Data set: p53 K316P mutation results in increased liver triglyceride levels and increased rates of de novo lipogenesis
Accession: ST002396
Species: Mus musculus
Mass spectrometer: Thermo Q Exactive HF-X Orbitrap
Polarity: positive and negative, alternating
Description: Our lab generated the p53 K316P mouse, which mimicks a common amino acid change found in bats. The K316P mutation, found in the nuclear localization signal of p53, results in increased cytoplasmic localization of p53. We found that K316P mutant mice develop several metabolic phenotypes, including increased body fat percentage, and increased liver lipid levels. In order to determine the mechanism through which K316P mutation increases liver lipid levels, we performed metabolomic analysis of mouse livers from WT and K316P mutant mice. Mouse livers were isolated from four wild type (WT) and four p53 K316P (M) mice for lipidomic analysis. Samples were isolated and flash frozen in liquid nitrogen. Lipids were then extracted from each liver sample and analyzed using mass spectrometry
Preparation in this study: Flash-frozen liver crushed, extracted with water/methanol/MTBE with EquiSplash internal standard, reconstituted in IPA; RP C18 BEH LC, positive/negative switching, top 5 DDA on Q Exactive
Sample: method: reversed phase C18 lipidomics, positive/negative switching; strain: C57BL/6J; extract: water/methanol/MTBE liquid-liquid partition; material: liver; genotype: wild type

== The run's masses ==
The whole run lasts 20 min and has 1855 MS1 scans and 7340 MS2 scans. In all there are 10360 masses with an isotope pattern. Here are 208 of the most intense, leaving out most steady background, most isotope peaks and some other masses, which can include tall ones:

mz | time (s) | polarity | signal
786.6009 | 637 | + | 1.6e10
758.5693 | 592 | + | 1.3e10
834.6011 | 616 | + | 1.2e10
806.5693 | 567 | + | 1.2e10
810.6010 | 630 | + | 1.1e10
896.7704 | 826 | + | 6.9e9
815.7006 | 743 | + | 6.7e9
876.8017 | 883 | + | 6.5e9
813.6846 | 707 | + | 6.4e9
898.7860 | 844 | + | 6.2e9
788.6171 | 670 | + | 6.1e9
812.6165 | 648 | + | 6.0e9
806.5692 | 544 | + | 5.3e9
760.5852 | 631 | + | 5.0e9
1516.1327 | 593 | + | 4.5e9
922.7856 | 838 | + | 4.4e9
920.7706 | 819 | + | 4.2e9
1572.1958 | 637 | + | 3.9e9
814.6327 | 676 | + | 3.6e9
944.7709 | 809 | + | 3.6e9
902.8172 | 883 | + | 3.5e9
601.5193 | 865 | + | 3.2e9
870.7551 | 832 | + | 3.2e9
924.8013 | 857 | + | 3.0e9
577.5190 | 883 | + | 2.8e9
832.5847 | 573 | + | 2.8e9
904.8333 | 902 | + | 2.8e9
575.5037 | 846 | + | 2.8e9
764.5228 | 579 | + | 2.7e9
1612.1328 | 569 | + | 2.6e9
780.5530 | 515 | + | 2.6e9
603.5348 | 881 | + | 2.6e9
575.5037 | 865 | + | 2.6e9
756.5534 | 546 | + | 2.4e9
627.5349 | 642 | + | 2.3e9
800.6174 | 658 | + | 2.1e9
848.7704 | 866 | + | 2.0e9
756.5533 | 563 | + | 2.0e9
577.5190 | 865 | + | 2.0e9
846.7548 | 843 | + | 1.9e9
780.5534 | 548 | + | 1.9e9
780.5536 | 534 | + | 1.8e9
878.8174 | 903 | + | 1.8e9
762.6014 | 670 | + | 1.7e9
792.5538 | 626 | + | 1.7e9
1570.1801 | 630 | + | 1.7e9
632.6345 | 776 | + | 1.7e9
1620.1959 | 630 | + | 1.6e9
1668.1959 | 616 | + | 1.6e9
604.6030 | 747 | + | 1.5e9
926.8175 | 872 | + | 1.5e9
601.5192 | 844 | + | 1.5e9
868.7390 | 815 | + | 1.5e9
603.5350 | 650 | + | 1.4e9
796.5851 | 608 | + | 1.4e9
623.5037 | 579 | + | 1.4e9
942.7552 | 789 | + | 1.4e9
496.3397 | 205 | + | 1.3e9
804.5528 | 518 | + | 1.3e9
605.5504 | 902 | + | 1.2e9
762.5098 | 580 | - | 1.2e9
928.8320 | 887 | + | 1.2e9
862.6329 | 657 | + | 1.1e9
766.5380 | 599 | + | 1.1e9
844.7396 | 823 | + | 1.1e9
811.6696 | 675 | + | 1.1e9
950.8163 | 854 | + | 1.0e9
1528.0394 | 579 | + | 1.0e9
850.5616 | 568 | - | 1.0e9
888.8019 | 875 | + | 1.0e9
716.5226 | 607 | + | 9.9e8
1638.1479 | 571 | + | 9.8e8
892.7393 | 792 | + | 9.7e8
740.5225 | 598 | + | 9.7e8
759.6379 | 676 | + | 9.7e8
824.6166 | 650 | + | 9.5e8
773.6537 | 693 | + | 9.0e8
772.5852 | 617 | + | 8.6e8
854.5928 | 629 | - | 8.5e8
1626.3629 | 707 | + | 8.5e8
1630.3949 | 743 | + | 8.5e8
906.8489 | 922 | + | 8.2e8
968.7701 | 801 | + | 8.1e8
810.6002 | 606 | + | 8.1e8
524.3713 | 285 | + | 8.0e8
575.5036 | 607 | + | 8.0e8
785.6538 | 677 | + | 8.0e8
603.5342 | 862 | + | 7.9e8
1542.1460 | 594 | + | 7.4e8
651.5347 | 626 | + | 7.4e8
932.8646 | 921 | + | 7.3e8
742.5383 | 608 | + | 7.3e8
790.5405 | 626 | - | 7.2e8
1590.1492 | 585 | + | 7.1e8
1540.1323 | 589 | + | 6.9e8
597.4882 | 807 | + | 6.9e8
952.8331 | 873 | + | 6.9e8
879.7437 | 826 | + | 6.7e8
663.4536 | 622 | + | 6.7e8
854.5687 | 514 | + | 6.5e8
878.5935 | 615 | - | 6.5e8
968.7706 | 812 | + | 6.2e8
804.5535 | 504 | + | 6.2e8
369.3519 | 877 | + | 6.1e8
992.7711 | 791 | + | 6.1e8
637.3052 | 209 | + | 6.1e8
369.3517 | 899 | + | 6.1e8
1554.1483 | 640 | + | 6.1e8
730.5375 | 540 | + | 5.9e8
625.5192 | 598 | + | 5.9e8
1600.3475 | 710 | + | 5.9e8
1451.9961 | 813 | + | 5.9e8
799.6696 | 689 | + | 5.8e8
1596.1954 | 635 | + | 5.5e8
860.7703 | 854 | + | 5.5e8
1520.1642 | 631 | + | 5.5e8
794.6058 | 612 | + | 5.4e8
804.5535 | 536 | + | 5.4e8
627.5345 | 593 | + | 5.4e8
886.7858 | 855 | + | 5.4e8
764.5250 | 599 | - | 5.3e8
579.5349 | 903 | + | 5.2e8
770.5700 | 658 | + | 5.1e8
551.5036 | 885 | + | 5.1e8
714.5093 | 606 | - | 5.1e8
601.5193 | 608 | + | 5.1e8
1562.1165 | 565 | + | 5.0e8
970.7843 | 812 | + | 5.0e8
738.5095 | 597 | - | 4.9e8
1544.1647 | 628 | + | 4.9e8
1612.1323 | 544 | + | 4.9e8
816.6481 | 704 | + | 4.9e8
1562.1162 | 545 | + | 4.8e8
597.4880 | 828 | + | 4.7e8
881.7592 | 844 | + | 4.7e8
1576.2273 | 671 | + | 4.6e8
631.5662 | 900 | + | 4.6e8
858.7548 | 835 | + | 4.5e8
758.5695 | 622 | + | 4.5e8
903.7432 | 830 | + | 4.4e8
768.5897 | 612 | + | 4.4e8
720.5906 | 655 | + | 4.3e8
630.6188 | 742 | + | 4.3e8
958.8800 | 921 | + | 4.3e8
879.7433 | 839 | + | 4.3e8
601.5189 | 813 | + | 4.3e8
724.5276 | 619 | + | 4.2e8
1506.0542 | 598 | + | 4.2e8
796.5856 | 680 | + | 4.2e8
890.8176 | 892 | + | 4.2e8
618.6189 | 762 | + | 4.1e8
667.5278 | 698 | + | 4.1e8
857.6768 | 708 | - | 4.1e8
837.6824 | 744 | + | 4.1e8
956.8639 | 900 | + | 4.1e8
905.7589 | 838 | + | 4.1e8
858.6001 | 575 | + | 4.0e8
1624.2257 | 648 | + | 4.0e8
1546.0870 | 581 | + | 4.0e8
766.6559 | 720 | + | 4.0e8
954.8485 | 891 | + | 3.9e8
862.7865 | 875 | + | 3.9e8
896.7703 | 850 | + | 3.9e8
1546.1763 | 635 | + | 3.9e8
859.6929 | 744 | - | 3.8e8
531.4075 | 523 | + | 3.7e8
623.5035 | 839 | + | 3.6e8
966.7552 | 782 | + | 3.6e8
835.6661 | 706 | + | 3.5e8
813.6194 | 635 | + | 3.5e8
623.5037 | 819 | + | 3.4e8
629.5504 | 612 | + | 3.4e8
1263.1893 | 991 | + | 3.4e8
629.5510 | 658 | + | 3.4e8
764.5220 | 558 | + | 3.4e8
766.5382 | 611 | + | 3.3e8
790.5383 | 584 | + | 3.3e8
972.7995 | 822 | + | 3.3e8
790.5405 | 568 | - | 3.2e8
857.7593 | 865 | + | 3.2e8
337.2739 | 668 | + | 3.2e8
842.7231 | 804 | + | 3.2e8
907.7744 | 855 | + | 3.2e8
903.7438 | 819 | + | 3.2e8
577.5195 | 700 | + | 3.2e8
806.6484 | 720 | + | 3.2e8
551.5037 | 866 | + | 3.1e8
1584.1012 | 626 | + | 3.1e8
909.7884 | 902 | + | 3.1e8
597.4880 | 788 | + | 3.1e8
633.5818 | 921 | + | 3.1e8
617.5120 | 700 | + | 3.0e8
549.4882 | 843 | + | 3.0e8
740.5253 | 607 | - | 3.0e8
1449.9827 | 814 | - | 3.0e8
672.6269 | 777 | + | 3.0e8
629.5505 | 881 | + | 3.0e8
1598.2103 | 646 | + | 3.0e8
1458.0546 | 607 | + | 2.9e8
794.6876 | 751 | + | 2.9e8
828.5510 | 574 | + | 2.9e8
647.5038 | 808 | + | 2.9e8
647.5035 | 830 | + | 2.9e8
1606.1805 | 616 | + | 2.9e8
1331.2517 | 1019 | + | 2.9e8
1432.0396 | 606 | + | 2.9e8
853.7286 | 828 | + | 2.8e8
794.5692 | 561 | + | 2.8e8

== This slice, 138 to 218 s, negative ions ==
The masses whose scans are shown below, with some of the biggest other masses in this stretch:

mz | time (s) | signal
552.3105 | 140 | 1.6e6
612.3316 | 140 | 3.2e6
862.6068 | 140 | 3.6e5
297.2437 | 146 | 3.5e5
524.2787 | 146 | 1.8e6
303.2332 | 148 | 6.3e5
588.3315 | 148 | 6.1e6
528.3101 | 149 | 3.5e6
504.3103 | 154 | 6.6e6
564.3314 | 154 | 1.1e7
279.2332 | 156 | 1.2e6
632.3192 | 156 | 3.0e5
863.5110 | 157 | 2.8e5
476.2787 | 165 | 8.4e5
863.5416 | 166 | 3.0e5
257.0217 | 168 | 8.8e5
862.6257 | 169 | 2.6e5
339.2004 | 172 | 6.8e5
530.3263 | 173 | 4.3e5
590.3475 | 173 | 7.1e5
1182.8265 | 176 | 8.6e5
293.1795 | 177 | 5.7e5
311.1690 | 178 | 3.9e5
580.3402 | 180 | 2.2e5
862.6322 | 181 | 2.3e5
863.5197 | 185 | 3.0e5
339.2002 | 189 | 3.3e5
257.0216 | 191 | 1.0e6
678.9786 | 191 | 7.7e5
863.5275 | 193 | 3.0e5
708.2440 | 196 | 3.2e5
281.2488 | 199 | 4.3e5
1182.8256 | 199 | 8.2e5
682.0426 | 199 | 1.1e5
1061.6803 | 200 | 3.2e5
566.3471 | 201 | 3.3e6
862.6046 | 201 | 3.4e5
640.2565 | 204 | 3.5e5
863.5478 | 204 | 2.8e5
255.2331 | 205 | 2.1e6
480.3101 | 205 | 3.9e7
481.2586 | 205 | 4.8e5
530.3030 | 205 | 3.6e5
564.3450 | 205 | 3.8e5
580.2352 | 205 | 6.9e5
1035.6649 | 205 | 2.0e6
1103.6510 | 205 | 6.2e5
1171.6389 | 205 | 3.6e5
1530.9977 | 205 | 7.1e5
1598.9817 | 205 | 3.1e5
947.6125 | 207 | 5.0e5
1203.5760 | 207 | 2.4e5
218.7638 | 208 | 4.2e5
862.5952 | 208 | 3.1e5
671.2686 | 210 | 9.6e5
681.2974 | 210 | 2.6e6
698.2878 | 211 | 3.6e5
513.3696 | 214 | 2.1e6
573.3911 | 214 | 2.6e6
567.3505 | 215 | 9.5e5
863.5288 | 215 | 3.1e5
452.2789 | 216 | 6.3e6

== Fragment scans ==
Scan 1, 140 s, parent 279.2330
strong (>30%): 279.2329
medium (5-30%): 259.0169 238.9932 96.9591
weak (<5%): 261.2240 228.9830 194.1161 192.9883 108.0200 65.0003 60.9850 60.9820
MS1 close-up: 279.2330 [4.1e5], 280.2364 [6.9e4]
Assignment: Neutral losses: H2O to 261.2240. Tentative composition C18H31O2-. May be an in-source fragment.

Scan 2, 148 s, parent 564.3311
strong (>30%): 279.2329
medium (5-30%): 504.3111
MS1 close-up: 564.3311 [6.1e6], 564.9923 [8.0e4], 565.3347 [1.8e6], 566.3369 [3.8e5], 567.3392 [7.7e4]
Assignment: Peaks explained: 504.3111 C25H47NO7P-, 279.2329 C18H31O2-. lysophosphatidylcholine; LPC 18:2; C26H50NO7P; [M+HCOO]-.

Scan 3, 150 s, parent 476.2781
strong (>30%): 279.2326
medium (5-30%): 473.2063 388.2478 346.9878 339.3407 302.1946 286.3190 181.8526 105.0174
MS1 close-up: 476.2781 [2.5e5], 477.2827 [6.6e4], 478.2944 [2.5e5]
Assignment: Tentative composition C23H43NO7P-.

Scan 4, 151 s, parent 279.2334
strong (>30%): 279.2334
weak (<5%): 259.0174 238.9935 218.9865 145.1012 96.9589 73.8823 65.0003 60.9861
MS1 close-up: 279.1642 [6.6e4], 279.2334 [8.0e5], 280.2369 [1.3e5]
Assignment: Comes out with scan 2, whose fragments include this mass, so it may be a piece broken off in the ion source. From this scan alone: Tentative composition C18H31O2-. May be an in-source fragment.

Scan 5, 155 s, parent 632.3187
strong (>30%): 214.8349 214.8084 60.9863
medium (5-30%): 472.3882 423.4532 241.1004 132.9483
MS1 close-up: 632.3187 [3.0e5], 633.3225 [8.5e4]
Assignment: Appears at about the same time as scan 2, and together they fit one molecule, C26H50NO7P, as [M+HCOO]- there and [M+HCOO+HCOONa]- here. The ion is then C28H52NNaO11P-.

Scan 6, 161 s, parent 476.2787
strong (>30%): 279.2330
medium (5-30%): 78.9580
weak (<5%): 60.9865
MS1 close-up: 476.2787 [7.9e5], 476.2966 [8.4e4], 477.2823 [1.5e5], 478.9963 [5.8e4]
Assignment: [M-H]- of LPE 18:2, C23H44NO7P (rule-based lipid annotation). Double-bond position and branching are not determined.

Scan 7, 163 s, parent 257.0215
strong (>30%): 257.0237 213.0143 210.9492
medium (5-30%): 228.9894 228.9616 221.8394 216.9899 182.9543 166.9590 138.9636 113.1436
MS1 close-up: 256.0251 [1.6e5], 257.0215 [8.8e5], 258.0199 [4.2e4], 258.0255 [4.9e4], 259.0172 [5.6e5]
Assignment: Reads as nickel adduct ion (NiC6H16N2O3Cl-). Confidence 0.73.

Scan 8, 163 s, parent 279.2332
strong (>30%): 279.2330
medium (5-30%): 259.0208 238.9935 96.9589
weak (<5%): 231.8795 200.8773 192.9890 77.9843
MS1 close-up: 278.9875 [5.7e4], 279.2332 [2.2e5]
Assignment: This mass peaks at the same time as that of scan 2, which has this ion among its fragments, so it may be a piece formed before the scan. From this scan alone: Tentative composition C18H31O2-. This scan alone may not settle the call.

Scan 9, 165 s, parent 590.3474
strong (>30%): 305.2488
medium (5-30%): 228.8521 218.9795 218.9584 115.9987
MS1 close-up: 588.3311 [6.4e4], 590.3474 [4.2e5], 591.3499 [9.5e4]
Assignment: Assigned ions: 305.2488 C20H33O2-, 115.9987 C3H2NO4-. Probably LPC 20:3, C28H52NO7P, as [M+HCOO]-. Confidence 0.81.

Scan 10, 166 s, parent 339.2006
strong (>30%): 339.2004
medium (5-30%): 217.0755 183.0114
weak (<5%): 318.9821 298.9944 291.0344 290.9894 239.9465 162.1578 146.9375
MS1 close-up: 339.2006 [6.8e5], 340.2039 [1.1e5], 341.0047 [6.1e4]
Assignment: Tentative composition C19H31O3S-. This scan alone may not settle the call.

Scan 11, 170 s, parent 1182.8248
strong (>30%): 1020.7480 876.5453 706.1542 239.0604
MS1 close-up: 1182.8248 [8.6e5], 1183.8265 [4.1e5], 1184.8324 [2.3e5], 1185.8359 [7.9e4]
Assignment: Tentative composition C62H108N11O11-. This ion alone may not settle the call. Confidence 0.56.

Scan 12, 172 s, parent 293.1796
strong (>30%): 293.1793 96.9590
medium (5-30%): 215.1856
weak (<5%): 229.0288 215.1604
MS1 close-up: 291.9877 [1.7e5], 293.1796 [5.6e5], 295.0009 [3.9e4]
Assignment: Likely formula C14H30O4S ([M-H]-, ion C14H29O4S-).

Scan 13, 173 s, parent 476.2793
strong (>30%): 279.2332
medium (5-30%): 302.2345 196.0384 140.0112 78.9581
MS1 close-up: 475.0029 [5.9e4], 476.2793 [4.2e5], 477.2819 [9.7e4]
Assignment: lysophosphatidylethanolamine; LPE 18:2; C23H44NO7P; [M-H]-.

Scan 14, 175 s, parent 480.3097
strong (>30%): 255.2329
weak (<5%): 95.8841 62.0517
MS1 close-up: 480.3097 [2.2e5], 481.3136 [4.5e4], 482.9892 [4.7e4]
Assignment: Likely formula C23H48NO7P ([M-H]-, ion C23H47NO7P-). Confidence 0.75. Likely class: Glycerophospholipids.
Ranked candidates for C23H48NO7P [M-H]-: CCCCCCCCCCCCCCCC(=O)OCC(O)COP(=O)(O)OCCN(C)C: 24%; CCCCCCCCCCCCCCCC(=O)OC(COCC)COP(=O)(O)OCCN: 6%; none of these: 70%

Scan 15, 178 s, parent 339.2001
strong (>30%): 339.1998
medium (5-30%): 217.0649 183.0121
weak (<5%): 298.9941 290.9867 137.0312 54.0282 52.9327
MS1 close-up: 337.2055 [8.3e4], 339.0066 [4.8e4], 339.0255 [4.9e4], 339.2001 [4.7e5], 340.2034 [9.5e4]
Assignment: Tentative composition C19H31O3S-. This scan alone may not settle the call.

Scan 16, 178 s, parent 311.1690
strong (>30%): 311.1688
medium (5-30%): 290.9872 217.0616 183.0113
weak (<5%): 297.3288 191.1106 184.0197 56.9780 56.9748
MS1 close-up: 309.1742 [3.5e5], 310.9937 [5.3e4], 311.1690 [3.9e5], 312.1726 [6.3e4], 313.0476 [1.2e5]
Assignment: Composition C17H27O3S-; not identified further. This scan alone may not settle the call.

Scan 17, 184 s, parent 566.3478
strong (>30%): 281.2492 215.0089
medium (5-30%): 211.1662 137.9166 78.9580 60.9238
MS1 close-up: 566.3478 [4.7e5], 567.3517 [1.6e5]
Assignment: Probably LPC 18:1, C26H52NO7P, as [M+HCOO]-. Confidence 0.75.

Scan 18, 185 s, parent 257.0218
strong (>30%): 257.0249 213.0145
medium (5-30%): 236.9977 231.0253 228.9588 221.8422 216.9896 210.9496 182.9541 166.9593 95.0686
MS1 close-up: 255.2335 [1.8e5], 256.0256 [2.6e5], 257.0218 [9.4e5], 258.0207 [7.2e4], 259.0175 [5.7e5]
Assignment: Reads as nickel adduct ion (NiC6H16N2O3Cl-). Confidence 0.73.

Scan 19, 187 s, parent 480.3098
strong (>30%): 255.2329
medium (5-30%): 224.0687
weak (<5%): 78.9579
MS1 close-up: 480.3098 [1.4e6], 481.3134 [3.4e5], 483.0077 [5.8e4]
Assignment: Likely formula C23H48NO7P ([M-H]-, ion C23H47NO7P-). Confidence 0.99.

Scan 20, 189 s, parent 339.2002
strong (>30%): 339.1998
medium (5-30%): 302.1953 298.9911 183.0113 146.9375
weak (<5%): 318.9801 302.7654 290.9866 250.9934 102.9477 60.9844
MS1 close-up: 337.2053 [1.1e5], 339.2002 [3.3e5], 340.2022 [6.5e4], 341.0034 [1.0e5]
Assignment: Tentative composition C19H31O3S-. This scan alone may not settle the call.

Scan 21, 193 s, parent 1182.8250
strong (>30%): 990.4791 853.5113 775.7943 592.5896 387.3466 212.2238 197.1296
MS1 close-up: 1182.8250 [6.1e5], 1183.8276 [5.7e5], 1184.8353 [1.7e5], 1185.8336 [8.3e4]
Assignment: Tentative composition C62H108N11O11-. This ion alone may not settle the call. Confidence 0.52.

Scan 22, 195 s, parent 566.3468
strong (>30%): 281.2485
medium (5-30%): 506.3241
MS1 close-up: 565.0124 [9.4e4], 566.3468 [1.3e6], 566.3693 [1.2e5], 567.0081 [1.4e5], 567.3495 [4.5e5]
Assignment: Fragments are those of a lysophosphatidylcholine. Mass fits LPC 18:1, C26H52NO7P, as [M+HCOO]-.

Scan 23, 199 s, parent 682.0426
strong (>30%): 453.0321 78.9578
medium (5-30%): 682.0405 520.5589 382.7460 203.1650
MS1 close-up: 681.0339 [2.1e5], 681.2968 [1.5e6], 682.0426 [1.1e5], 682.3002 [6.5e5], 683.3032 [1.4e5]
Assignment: Likely inorganic or metal-containing ion. Confidence 0.65. The spectrum may be mixed.

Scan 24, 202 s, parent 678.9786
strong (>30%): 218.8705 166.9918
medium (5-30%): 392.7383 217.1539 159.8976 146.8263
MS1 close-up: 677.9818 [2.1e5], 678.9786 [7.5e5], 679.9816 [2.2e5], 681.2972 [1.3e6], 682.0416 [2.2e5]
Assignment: Likely inorganic or metal-containing ion. Confidence 0.65.

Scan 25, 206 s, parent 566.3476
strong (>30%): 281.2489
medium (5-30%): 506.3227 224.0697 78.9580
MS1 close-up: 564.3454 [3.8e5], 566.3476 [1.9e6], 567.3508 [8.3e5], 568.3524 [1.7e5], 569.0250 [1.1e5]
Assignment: Fragments: 281.2489 C18H33O2-, 224.0697 C7H15NO5P-. Likely formula C26H52NO7P ([M+HCOO]-, ion C27H53NO9P-). Confidence 0.98. Likely class: Glycerophospholipids.

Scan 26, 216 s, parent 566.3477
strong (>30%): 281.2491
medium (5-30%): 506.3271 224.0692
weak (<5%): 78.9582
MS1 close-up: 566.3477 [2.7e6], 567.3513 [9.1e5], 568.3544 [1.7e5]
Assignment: Fragments: 506.3271 C25H49NO7P-, 281.2491 C18H33O2-, 224.0692 C7H15NO5P-. Fragments are those of a lysophosphatidylcholine. Mass fits LPC 18:1, C26H52NO7P, as [M+HCOO]-.

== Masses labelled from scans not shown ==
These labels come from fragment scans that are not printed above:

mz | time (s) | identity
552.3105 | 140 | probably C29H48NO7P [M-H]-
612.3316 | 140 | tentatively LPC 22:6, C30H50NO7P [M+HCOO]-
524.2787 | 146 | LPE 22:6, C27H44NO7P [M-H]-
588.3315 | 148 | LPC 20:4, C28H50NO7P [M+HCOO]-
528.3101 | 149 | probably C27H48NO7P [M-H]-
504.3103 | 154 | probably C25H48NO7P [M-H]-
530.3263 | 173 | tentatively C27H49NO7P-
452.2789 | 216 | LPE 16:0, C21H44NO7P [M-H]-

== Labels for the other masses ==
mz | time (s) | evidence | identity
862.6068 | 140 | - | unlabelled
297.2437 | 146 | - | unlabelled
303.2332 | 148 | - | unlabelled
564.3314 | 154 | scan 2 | LPC 18:2, C26H50NO7P [M+HCOO]-
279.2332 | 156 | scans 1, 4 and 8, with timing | C18H31O2-, probably an in-source fragment of the molecule that gives 564.3314 (LPC 18:2)
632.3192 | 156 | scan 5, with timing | probably [M+HCOO+HCOONa]- of the molecule that gives 564.3314 (LPC 18:2)
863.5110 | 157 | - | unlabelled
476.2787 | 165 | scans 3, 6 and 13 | LPE 18:2, C23H44NO7P [M-H]-
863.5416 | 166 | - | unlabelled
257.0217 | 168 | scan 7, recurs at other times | probably a nickel adduct ion (perhaps background, or a peak's tail)
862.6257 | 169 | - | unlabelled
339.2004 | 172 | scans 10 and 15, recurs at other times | tentatively C19H31O3S- (perhaps background, or a peak's tail)
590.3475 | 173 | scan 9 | likely LPC 20:3, C28H52NO7P [M+HCOO]-
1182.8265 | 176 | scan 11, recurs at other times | tentatively C62H108N11O11- (perhaps background, or a peak's tail)
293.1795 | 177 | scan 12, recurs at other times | probably C14H30O4S [M-H]- (perhaps background, or a peak's tail)
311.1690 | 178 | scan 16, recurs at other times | probably C17H27O3S- (perhaps background, or a peak's tail)
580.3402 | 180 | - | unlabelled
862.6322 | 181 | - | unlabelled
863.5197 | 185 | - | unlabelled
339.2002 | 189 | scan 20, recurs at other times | tentatively C19H31O3S- (perhaps background, or a peak's tail)
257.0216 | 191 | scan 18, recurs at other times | probably a nickel adduct ion (perhaps background, or a peak's tail)
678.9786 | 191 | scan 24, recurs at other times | probably an inorganic or metal-containing ion (perhaps background, or a peak's tail)
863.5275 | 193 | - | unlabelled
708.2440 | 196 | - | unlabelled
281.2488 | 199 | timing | probably an in-source fragment of the molecule that gives 566.3471 (likely LPC 18:1)
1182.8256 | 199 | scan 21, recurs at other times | tentatively C62H108N11O11- (perhaps background, or a peak's tail)
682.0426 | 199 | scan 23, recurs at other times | probably an inorganic or metal-containing ion (perhaps background, or a peak's tail)
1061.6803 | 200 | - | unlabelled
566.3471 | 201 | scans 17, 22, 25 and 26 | likely LPC 18:1, C26H52NO7P [M+HCOO]-
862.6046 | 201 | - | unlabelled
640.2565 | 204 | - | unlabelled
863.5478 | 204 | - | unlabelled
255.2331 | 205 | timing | probably an in-source fragment of the molecule that gives 480.3101 (C23H48NO7P)
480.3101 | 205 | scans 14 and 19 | probably C23H48NO7P [M-H]-
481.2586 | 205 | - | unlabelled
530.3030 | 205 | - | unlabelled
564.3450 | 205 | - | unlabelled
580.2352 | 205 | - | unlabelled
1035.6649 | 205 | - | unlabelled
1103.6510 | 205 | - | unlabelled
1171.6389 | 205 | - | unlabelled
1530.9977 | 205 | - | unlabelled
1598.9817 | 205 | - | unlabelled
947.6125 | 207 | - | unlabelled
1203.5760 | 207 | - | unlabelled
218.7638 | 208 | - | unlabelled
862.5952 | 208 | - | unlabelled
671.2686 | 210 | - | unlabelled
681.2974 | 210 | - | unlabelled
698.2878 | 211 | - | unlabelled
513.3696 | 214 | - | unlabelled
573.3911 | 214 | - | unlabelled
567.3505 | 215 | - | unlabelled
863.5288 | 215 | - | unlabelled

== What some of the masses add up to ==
- At 154 s, 3 masses probably come from one molecule, LPC 18:2 (C26H50NO7P): 564.3314 [M+HCOO]-, 632.3192 [M+HCOO+HCOONa]- and 279.2332 fragment.
- At 201 s, 2 masses probably come from one molecule, likely LPC 18:1 (C26H52NO7P): 566.3471 [M+HCOO]- and 281.2488 fragment.
- At 205 s, 2 masses probably come from one molecule, C23H48NO7P: 480.3101 [M-H]- and 255.2331 fragment.